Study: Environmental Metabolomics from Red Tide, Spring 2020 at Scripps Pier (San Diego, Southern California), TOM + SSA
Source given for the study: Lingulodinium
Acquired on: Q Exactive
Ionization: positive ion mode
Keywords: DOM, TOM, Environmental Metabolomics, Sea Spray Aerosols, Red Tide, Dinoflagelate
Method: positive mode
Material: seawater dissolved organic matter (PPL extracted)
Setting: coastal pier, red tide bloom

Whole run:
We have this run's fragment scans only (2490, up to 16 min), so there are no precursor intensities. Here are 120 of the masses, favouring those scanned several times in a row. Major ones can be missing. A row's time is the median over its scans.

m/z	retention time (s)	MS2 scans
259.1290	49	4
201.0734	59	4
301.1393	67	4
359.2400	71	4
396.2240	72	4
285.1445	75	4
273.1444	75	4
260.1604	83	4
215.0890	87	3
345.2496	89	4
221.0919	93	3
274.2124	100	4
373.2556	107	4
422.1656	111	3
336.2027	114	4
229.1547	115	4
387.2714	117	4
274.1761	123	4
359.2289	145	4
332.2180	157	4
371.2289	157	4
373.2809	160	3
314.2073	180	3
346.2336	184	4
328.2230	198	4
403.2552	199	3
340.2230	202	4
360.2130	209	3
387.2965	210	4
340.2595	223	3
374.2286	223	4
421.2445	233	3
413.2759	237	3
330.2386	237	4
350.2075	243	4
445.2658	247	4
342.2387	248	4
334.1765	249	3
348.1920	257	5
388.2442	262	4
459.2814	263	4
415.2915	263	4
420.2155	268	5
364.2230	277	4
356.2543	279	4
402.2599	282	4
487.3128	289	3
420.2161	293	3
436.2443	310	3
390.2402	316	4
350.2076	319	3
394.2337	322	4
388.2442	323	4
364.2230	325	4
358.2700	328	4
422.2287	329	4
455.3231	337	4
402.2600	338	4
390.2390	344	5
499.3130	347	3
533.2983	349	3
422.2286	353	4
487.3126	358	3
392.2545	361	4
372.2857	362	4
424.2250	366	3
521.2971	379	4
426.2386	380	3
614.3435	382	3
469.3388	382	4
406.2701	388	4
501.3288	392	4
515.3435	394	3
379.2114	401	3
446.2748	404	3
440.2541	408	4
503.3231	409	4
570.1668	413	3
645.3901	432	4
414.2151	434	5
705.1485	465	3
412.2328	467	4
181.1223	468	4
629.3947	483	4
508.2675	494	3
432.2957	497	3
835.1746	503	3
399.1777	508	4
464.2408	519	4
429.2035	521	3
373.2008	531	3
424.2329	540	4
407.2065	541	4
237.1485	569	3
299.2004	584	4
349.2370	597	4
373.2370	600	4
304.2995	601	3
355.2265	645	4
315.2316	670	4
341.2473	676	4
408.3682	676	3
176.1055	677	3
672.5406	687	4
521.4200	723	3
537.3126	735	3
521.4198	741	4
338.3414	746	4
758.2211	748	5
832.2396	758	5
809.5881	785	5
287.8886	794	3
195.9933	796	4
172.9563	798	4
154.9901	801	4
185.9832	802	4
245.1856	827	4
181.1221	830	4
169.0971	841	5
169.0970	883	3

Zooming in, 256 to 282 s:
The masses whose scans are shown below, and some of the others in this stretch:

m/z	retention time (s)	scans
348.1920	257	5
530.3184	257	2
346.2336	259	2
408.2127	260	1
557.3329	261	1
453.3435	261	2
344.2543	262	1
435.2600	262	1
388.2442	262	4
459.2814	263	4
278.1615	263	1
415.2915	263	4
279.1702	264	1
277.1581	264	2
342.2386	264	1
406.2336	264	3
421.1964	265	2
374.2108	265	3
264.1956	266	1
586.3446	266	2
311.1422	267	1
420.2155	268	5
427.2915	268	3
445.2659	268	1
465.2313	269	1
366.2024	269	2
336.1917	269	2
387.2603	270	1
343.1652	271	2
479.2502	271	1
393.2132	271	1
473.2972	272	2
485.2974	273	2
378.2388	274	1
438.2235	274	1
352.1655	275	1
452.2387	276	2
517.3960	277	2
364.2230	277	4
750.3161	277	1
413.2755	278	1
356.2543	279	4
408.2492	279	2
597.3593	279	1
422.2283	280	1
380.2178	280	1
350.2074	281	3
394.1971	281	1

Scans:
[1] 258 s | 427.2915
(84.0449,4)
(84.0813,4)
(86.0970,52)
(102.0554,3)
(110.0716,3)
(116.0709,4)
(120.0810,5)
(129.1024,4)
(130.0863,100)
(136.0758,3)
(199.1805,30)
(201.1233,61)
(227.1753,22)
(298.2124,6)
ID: Best ion formula, uncertain: C21H39N4O5+.
Peak assignments: 84.0813 = C5H10N+; 86.0970 = C5H12N+; 116.0709 = C5H10NO2+; 130.0863 = C6H12NO2+; 199.1805 = C11H23N2O+; 201.1233 = C9H17N2O3+; 227.1753 = C12H23N2O2+; 298.2124 = C15H28N3O3+ loss of C6H11NO2

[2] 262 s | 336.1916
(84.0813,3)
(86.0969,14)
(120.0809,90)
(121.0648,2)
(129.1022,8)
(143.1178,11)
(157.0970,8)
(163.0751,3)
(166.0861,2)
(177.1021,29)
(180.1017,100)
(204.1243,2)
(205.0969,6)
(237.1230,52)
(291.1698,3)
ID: Likely formula C17H25N3O4 ([M+H]+, ion C17H26N3O4+).
Peak assignments: 86.0969 = C5H12N+; 129.1022 = C6H13N2O+; 143.1178 = C7H15N2O+ loss of C10H11NO3; 157.0970 = C7H13N2O2+ loss of C10H13NO2; 177.1021 = C10H13N2O+ loss of C7H13NO3; 180.1017 = C10H14NO2+ loss of C7H12N2O2; 205.0969 = C11H13N2O2+ loss of C6H13NO2; 237.1230 = C12H17N2O3+ loss of C5H9NO

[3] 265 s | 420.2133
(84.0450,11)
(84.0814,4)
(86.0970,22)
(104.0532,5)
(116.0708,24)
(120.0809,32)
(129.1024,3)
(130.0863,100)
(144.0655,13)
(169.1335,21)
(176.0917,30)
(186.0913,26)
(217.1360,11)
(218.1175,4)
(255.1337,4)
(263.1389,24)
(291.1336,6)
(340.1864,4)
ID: Candidate ion formulas, none certain: C21H30N3O6+ 0.12. Fragments with one fitting formula: 169.1335 C9H17N2O+, 144.0655 C6H10NO3+, 130.0863 C6H12NO2+, 116.0708 C5H10NO2+, 86.0970 C5H12N+, 84.0450 C4H6NO+.

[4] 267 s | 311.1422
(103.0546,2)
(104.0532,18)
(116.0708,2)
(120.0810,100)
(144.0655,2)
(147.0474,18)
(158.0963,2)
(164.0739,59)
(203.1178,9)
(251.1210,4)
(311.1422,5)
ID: [M+H]+ of C15H22N2O3S; probably COC(=O)C(CCSC)NC(=O)C(N)Cc1ccccc1 or a near isomer.
Peak assignments: 104.0532 = C4H10NS+; 147.0474 = C6H11O2S+ loss of C9H12N2O; 164.0739 = C6H14NO2S+ loss of C9H9NO; 203.1178 = C12H15N2O+ loss of C3H8O2S; 311.1422 = C15H23N2O3S+ precursor

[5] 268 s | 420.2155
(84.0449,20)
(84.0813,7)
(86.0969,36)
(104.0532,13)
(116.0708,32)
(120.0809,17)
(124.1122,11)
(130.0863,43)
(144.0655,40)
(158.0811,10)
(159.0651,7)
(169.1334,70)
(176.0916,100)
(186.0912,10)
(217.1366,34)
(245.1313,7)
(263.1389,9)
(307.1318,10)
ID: Likely formula C18H33N3O6S ([M+H]+, ion C18H34N3O6S+). A better scan would help confirm this.
Peak assignments: 84.0449 = C4H6NO+; 84.0813 = C5H10N+; 86.0969 = C5H12N+; 104.0532 = C4H10NS+; 116.0708 = C5H10NO2+; 124.1122 = C8H14N+; 130.0863 = C6H12NO2+; 144.0655 = C6H10NO3+; 158.0811 = C7H12NO3+; 159.0651 = C7H11O4+; 169.1334 = C9H17N2O+; 176.0916 = C7H14NO4+; 186.0912 = C12H12NO+; 217.1366 = C10H21N2OS+

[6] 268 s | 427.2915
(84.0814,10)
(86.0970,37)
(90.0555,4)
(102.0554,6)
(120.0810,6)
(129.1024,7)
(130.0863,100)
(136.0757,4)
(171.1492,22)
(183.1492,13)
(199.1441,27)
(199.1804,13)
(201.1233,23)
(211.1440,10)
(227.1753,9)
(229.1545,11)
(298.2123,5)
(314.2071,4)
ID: Best ion formula, uncertain: C21H39N4O5+.
Peak assignments: 84.0814 = C5H10N+; 86.0970 = C5H12N+; 90.0555 = C3H8NO2+; 102.0554 = C4H8NO2+; 129.1024 = C6H13N2O+; 130.0863 = C6H12NO2+; 136.0757 = C8H10NO+; 171.1492 = C9H19N2O+; 183.1492 = C10H19N2O+; 199.1441 = C10H19N2O2+; 199.1804 = C11H23N2O+; 201.1233 = C9H17N2O3+; 211.1440 = C11H19N2O2+; 227.1753 = C12H23N2O2+; 229.1545 = C11H21N2O3+ loss of C10H18N2O2; 298.2123 = C15H28N3O3+ loss of C6H11NO2

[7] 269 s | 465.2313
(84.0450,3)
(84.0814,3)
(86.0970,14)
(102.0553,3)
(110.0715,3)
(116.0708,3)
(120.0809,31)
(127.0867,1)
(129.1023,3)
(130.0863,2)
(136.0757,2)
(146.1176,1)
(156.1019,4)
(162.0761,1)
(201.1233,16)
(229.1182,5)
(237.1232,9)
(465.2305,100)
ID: Fragments with one fitting formula: 156.1019 C8H14NO2+, 136.0757 C8H10NO+, 130.0863 C6H12NO2+, 129.1023 C6H13N2O+, 116.0708 C5H10NO2+, 110.0715 C5H8N3+, 102.0553 C4H8NO2+, 86.0970 C5H12N+, 84.0814 C5H10N+, 84.0450 C4H6NO+.

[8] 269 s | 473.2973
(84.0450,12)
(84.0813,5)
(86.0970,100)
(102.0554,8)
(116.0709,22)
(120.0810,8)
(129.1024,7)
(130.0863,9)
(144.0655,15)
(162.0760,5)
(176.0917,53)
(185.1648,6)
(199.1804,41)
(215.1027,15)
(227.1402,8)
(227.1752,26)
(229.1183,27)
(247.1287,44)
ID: Likely formula C22H40N4O7 ([M+H]+, ion C22H41N4O7+).
Peak assignments: 84.0450 = C4H6NO+; 84.0813 = C5H10N+; 86.0970 = C5H12N+; 102.0554 = C4H8NO2+; 116.0709 = C5H10NO2+; 129.1024 = C6H13N2O+; 130.0863 = C6H12NO2+; 144.0655 = C6H10NO3+; 162.0760 = C6H12NO4+; 176.0917 = C7H14NO4+; 185.1648 = C10H21N2O+; 199.1804 = C11H23N2O+; 215.1027 = C9H15N2O4+; 227.1402 = C11H19N2O3+; 227.1752 = C12H23N2O2+; 229.1183 = C10H17N2O4+; 247.1287 = C10H19N2O5+

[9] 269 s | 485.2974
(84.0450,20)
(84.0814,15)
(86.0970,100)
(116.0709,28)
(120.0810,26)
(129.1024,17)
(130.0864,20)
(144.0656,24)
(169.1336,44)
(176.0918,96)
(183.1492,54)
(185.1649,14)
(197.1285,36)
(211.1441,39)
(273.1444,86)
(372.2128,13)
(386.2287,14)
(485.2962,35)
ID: Fragments with one fitting formula: 169.1336 C9H17N2O+, 144.0656 C6H10NO3+, 130.0864 C6H12NO2+, 129.1024 C6H13N2O+, 116.0709 C5H10NO2+, 86.0970 C5H12N+, 84.0814 C5H10N+, 84.0450 C4H6NO+.

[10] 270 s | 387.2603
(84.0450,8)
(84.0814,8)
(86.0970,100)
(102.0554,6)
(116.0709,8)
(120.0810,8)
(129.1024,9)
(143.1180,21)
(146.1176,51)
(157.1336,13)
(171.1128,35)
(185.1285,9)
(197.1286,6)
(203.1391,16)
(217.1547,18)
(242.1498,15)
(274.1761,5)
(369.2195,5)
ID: Likely formula C18H34N4O5 ([M+H]+, ion C18H35N4O5+).
Peak assignments: 84.0450 = C4H6NO+; 84.0814 = C5H10N+; 86.0970 = C5H12N+; 102.0554 = C4H8NO2+; 116.0709 = C5H10NO2+; 129.1024 = C6H13N2O+; 143.1180 = C7H15N2O+; 146.1176 = C7H16NO2+; 157.1336 = C8H17N2O+; 171.1128 = C8H15N2O2+; 185.1285 = C9H17N2O2+; 197.1286 = C10H17N2O2+ loss of C8H18N2O3; 203.1391 = C9H19N2O3+ loss of C9H16N2O2; 217.1547 = C10H21N2O3+ loss of C8H14N2O2; 242.1498 = C11H20N3O3+ loss of C7H15NO2; 274.1761 = C12H24N3O4+ loss of C6H11NO

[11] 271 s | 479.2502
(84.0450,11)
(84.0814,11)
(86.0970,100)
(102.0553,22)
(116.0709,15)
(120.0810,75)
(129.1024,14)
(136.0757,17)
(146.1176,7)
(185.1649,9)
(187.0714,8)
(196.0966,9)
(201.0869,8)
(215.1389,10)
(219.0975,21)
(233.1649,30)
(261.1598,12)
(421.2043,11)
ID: Likely formula C23H34N4O7 ([M+H]+, ion C23H35N4O7+).
Peak assignments: 84.0450 = C4H6NO+; 84.0814 = C5H10N+; 86.0970 = C5H12N+; 102.0553 = C4H8NO2+; 116.0709 = C5H10NO2+; 129.1024 = C6H13N2O+; 136.0757 = C8H10NO+; 146.1176 = C7H16NO2+; 185.1649 = C10H21N2O+; 187.0714 = C7H11N2O4+; 196.0966 = C10H14NO3+; 201.0869 = C8H13N2O4+; 215.1389 = C10H19N2O3+; 219.0975 = C8H15N2O5+; 233.1649 = C14H21N2O+; 261.1598 = C15H21N2O2+

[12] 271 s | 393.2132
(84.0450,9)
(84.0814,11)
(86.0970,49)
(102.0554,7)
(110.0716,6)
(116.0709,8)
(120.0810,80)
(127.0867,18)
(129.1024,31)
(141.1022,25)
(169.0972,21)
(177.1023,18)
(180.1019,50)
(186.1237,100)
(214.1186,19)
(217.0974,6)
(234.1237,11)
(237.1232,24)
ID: Likely formula C19H28N4O5 ([M+H]+, ion C19H29N4O5+).
Peak assignments: 84.0450 = C4H6NO+; 84.0814 = C5H10N+; 86.0970 = C5H12N+; 102.0554 = C4H8NO2+; 110.0716 = C5H8N3+; 116.0709 = C5H10NO2+; 127.0867 = C6H11N2O+; 129.1024 = C6H13N2O+; 141.1022 = C7H13N2O+; 169.0972 = C8H13N2O2+; 177.1023 = C10H13N2O+; 180.1019 = C10H14NO2+; 186.1237 = C8H16N3O2+; 214.1186 = C9H16N3O3+ loss of C10H13NO2; 217.0974 = C12H13N2O2+ loss of C7H16N2O3; 234.1237 = C12H16N3O2+ loss of C7H13NO3; 237.1232 = C12H17N2O3+ loss of C7H12N2O2

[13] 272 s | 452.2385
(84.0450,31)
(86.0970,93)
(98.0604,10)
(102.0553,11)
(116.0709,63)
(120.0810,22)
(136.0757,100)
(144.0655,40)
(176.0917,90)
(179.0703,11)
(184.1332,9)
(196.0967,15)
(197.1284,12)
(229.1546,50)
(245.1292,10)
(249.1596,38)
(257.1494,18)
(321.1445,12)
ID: Likely formula C22H33N3O7 ([M+H]+, ion C22H34N3O7+).
Peak assignments: 84.0450 = C4H6NO+; 86.0970 = C5H12N+; 98.0604 = C5H8NO+; 102.0553 = C4H8NO2+; 116.0709 = C5H10NO2+; 136.0757 = C8H10NO+; 144.0655 = C6H10NO3+; 176.0917 = C7H14NO4+; 179.0703 = C10H11O3+; 184.1332 = C10H18NO2+; 196.0967 = C10H14NO3+; 197.1284 = C10H17N2O2+; 229.1546 = C11H21N2O3+; 245.1292 = C14H17N2O2+; 249.1596 = C14H21N2O2+; 257.1494 = C12H21N2O4+ loss of C10H13NO3; 321.1445 = C16H21N2O5+ loss of C6H13NO2

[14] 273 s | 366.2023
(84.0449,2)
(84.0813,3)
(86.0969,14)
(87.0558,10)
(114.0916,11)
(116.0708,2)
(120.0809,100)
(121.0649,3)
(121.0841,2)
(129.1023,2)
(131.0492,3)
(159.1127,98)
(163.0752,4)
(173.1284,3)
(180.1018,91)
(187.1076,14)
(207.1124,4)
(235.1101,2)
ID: Likely formula C18H27N3O5 ([M+H]+, ion C18H28N3O5+). Class: Polypeptides.
Peak assignments: 86.0969 = C5H12N+; 87.0558 = C3H7N2O+; 114.0916 = C6H12NO+; 159.1127 = C7H15N2O2+; 163.0752 = C10H11O2+; 180.1018 = C10H14NO2+ loss of C8H14N2O3; 187.1076 = C8H15N2O3+ loss of C10H13NO2

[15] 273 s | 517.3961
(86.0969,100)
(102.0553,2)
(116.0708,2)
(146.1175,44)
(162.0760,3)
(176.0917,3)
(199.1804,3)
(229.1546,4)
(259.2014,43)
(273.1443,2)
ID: The ion is C26H53N4O6+.
Peak assignments: 86.0969 = C5H12N+; 146.1175 = C7H16NO2+; 259.2014 = C13H27N2O3+

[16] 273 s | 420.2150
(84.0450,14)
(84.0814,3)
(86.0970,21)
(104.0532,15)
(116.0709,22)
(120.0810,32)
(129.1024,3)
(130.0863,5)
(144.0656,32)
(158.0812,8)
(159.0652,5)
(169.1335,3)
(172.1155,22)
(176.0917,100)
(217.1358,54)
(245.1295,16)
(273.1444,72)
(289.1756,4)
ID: Likely formula C18H33N3O6S ([M+H]+, ion C18H34N3O6S+).
Peak assignments: 84.0450 = C4H6NO+; 86.0970 = C5H12N+; 104.0532 = C4H10NS+; 116.0709 = C5H10NO2+; 130.0863 = C6H12NO2+; 144.0656 = C6H10NO3+; 158.0812 = C7H12NO3+; 159.0652 = C7H11O4+; 172.1155 = C9H18NS+; 176.0917 = C7H14NO4+; 273.1444 = C12H21N2O5+ loss of C6H13NOS; 289.1756 = C13H25N2O5+ loss of C5H9NOS

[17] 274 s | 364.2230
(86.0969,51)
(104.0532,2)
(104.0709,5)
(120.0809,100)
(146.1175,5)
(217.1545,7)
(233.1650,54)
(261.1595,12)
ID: Likely formula C19H29N3O4 ([M+H]+, ion C19H30N3O4+).
Peak assignments: 86.0969 = C5H12N+; 104.0709 = C4H10NO2+; 146.1175 = C7H16NO2+; 217.1545 = C10H21N2O3+ loss of C9H9NO; 233.1650 = C14H21N2O+ loss of C5H9NO3; 261.1595 = C15H21N2O2+ loss of C4H9NO2

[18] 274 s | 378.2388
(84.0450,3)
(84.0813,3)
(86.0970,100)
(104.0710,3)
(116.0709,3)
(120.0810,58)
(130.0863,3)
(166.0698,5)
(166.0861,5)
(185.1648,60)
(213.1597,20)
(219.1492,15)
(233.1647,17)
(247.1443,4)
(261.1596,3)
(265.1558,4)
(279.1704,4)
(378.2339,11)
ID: [M+H]+ of C20H31N3O4; a weak lead is Ile-Val-Phe, CCC(C)C(N)C(=O)NC(C(=O)NC(Cc1ccccc1)C(=O)O)C(C)C or something close to it.
Peak assignments: 86.0970 = C5H12N+; 166.0861 = C9H12NO2+; 185.1648 = C10H21N2O+ loss of C10H11NO3; 213.1597 = C11H21N2O2+ loss of C9H11NO2; 219.1492 = C13H19N2O+ loss of C7H13NO3; 233.1647 = C14H21N2O+ loss of C6H11NO3; 247.1443 = C14H19N2O2+ loss of C6H13NO2; 279.1704 = C15H23N2O3+ loss of C5H9NO
Ranked candidates for C20H31N3O4 [M+H]+: Ile-Val-Phe, CCC(C)C(N)C(=O)NC(C(=O)NC(Cc1ccccc1)C(=O)O)C(C)C 0.13; Leu-Val-Phe, CC(C)CC(N)C(=O)NC(C(=O)NC(Cc1ccccc1)C(=O)O)C(C)C 0.10; Val-Leu-Phe, CC(C)CC(NC(=O)C(N)C(C)C)C(=O)NC(Cc1ccccc1)C(=O)O 0.07; Val-Ile-Phe, CCC(C)C(NC(=O)C(N)C(C)C)C(=O)NC(Cc1ccccc1)C(=O)O 0.06; none of these 0.64

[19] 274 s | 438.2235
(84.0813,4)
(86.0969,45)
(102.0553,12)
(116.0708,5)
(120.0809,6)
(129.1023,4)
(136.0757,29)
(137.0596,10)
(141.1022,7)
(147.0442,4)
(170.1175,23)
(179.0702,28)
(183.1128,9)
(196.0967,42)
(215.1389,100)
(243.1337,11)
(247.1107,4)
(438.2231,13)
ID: Likely formula C21H31N3O7 ([M+H]+, ion C21H32N3O7+).
Peak assignments: 86.0969 = C5H12N+; 102.0553 = C4H8NO2+; 116.0708 = C5H10NO2+; 129.1023 = C6H13N2O+; 136.0757 = C8H10NO+; 137.0596 = C8H9O2+; 141.1022 = C7H13N2O+; 170.1175 = C9H16NO2+; 179.0702 = C10H11O3+; 183.1128 = C9H15N2O2+; 196.0967 = C10H14NO3+; 215.1389 = C10H19N2O3+; 243.1337 = C11H19N2O4+ loss of C10H13NO3; 438.2231 = C21H32N3O7+ precursor

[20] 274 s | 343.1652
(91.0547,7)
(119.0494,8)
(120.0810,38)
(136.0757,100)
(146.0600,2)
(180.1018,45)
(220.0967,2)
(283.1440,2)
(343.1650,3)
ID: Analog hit: Tyr-Phe | NC(Cc1ccc(O)cc1)C(=O)NC(Cc1ccccc1)C(=O)O | [M+H]+ | delta +14.0157 | +CH2. Ion C19H23N2O4+, neutral C19H22N2O4. Likely change: one more CH2 (methylated form or homolog). The scaffold is a hypothesis.
Peak assignments: 91.0547 = C7H7+; 119.0494 = C8H7O+; 136.0757 = C8H10NO+; 146.0600 = C9H8NO+ loss of C10H15NO3; 180.1018 = C10H14NO2+ loss of C9H9NO2; 220.0967 = C12H14NO3+ loss of C7H9NO; 283.1440 = C17H19N2O2+ loss of C2H4O2; 343.1650 = C19H23N2O4+ precursor

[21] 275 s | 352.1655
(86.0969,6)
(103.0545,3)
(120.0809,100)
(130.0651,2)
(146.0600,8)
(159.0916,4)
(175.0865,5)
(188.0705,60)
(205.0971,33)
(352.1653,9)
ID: H-phe-trp-oh, C20H21N3O3, [M+H]+, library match (level 2). SMILES NC(Cc1ccccc1)C(=O)NC(Cc1c[nH]c2ccccc12)C(=O)O No standard was run, so an isomer is possible.
Peak assignments: 103.0545 = C8H7+; 130.0651 = C9H8N+ indolylmethyl (quinolinium); 146.0600 = C9H8NO+; 159.0916 = C10H11N2+ tryptophan immonium; 175.0865 = C10H11N2O+ loss of C10H11NO2; 188.0705 = C11H10NO2+ loss of C9H12N2O; 205.0971 = C11H13N2O2+ loss of C9H9NO; 352.1653 = C20H22N3O3+ precursor

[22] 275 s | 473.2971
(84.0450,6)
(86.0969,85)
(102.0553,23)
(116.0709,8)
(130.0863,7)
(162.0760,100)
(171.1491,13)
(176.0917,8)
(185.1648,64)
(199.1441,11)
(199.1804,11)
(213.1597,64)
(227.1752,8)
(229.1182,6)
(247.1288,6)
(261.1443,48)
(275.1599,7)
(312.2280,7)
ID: Likely formula C22H40N4O7 ([M+H]+, ion C22H41N4O7+).
Peak assignments: 84.0450 = C4H6NO+; 86.0969 = C5H12N+; 102.0553 = C4H8NO2+; 116.0709 = C5H10NO2+; 130.0863 = C6H12NO2+; 162.0760 = C6H12NO4+; 171.1491 = C9H19N2O+; 176.0917 = C7H14NO4+; 185.1648 = C10H21N2O+; 199.1441 = C10H19N2O2+; 199.1804 = C11H23N2O+; 213.1597 = C11H21N2O2+; 227.1752 = C12H23N2O2+; 229.1182 = C10H17N2O4+; 247.1288 = C10H19N2O5+; 261.1443 = C11H21N2O5+; 275.1599 = C12H23N2O5+ loss of C10H18N2O2; 312.2280 = C16H30N3O3+ loss of C6H11NO4

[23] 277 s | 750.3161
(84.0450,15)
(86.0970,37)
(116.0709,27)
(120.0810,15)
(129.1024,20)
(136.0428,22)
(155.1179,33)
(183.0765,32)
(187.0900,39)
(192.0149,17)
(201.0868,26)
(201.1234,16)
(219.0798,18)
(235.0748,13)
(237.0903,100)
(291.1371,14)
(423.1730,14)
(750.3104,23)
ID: Candidate ion formulas, none certain: C38H48N5O9S+ 0.20. Fragments with one fitting formula: 155.1179 C8H15N2O+, 129.1024 C6H13N2O+, 116.0709 C5H10NO2+, 86.0970 C5H12N+, 84.0450 C4H6NO+.

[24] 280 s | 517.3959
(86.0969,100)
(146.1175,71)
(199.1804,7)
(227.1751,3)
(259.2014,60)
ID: The ion is C26H53N4O6+. Class: Carboxylic acids and derivatives.
Peak assignments: 86.0969 = C5H12N+; 146.1175 = C7H16NO2+; 199.1804 = C11H23N2O+; 259.2014 = C13H27N2O3+

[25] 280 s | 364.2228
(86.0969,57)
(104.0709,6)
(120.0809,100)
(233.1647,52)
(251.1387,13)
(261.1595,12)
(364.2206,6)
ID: Likely formula C19H29N3O4 ([M+H]+, ion C19H30N3O4+).
Peak assignments: 86.0969 = C5H12N+; 104.0709 = C4H10NO2+; 233.1647 = C14H21N2O+ loss of C5H9NO3; 251.1387 = C13H19N2O3+ loss of C6H11NO; 261.1595 = C15H21N2O2+ loss of C4H9NO2; 364.2206 = C19H30N3O4+ precursor

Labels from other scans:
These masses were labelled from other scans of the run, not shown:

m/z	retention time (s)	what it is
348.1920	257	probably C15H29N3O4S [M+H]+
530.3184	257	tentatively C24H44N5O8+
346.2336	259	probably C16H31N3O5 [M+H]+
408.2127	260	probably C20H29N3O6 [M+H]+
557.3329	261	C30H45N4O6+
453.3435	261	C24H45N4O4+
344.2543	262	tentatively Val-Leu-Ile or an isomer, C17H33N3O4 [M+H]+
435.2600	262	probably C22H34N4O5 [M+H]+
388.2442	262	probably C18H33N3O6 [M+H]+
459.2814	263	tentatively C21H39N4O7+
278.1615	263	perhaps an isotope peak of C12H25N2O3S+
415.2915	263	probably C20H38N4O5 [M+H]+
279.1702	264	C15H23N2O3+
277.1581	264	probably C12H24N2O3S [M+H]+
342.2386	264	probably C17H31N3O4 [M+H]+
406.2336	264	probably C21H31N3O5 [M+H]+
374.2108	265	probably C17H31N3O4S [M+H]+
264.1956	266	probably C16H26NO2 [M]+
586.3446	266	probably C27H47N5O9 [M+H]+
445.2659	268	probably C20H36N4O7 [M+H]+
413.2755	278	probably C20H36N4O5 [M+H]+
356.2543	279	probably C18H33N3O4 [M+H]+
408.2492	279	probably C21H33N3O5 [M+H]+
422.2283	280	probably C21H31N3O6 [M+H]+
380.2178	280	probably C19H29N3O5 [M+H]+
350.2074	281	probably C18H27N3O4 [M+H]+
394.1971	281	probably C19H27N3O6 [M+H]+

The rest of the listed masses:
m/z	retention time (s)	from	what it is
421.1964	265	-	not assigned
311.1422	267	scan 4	likely COC(=O)C(CCSC)NC(=O)C(N)Cc1ccccc1 or an isomer, C15H22N2O3S [M+H]+
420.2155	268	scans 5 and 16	probably C18H33N3O6S [M+H]+
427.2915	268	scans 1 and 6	tentatively C21H39N4O5+
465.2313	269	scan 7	not assigned
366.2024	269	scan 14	probably C18H27N3O5 [M+H]+
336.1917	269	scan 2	probably C17H25N3O4 [M+H]+
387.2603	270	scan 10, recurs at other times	probably C18H34N4O5 [M+H]+ (perhaps background, or a peak's tail)
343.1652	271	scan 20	probably C19H22N2O4 [M+H]+
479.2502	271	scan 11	probably C23H34N4O7 [M+H]+
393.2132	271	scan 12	probably C19H28N4O5 [M+H]+
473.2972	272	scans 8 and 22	probably C22H40N4O7 [M+H]+
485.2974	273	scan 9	not assigned
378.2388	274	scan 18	tentatively Ile-Val-Phe or an isomer, C20H31N3O4 [M+H]+
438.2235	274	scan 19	probably C21H31N3O7 [M+H]+
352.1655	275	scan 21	putatively H-phe-trp-oh, C20H21N3O3 [M+H]+
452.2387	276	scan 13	probably C22H33N3O7 [M+H]+
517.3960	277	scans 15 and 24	C26H53N4O6+
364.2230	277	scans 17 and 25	probably C19H29N3O4 [M+H]+
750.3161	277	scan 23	not assigned
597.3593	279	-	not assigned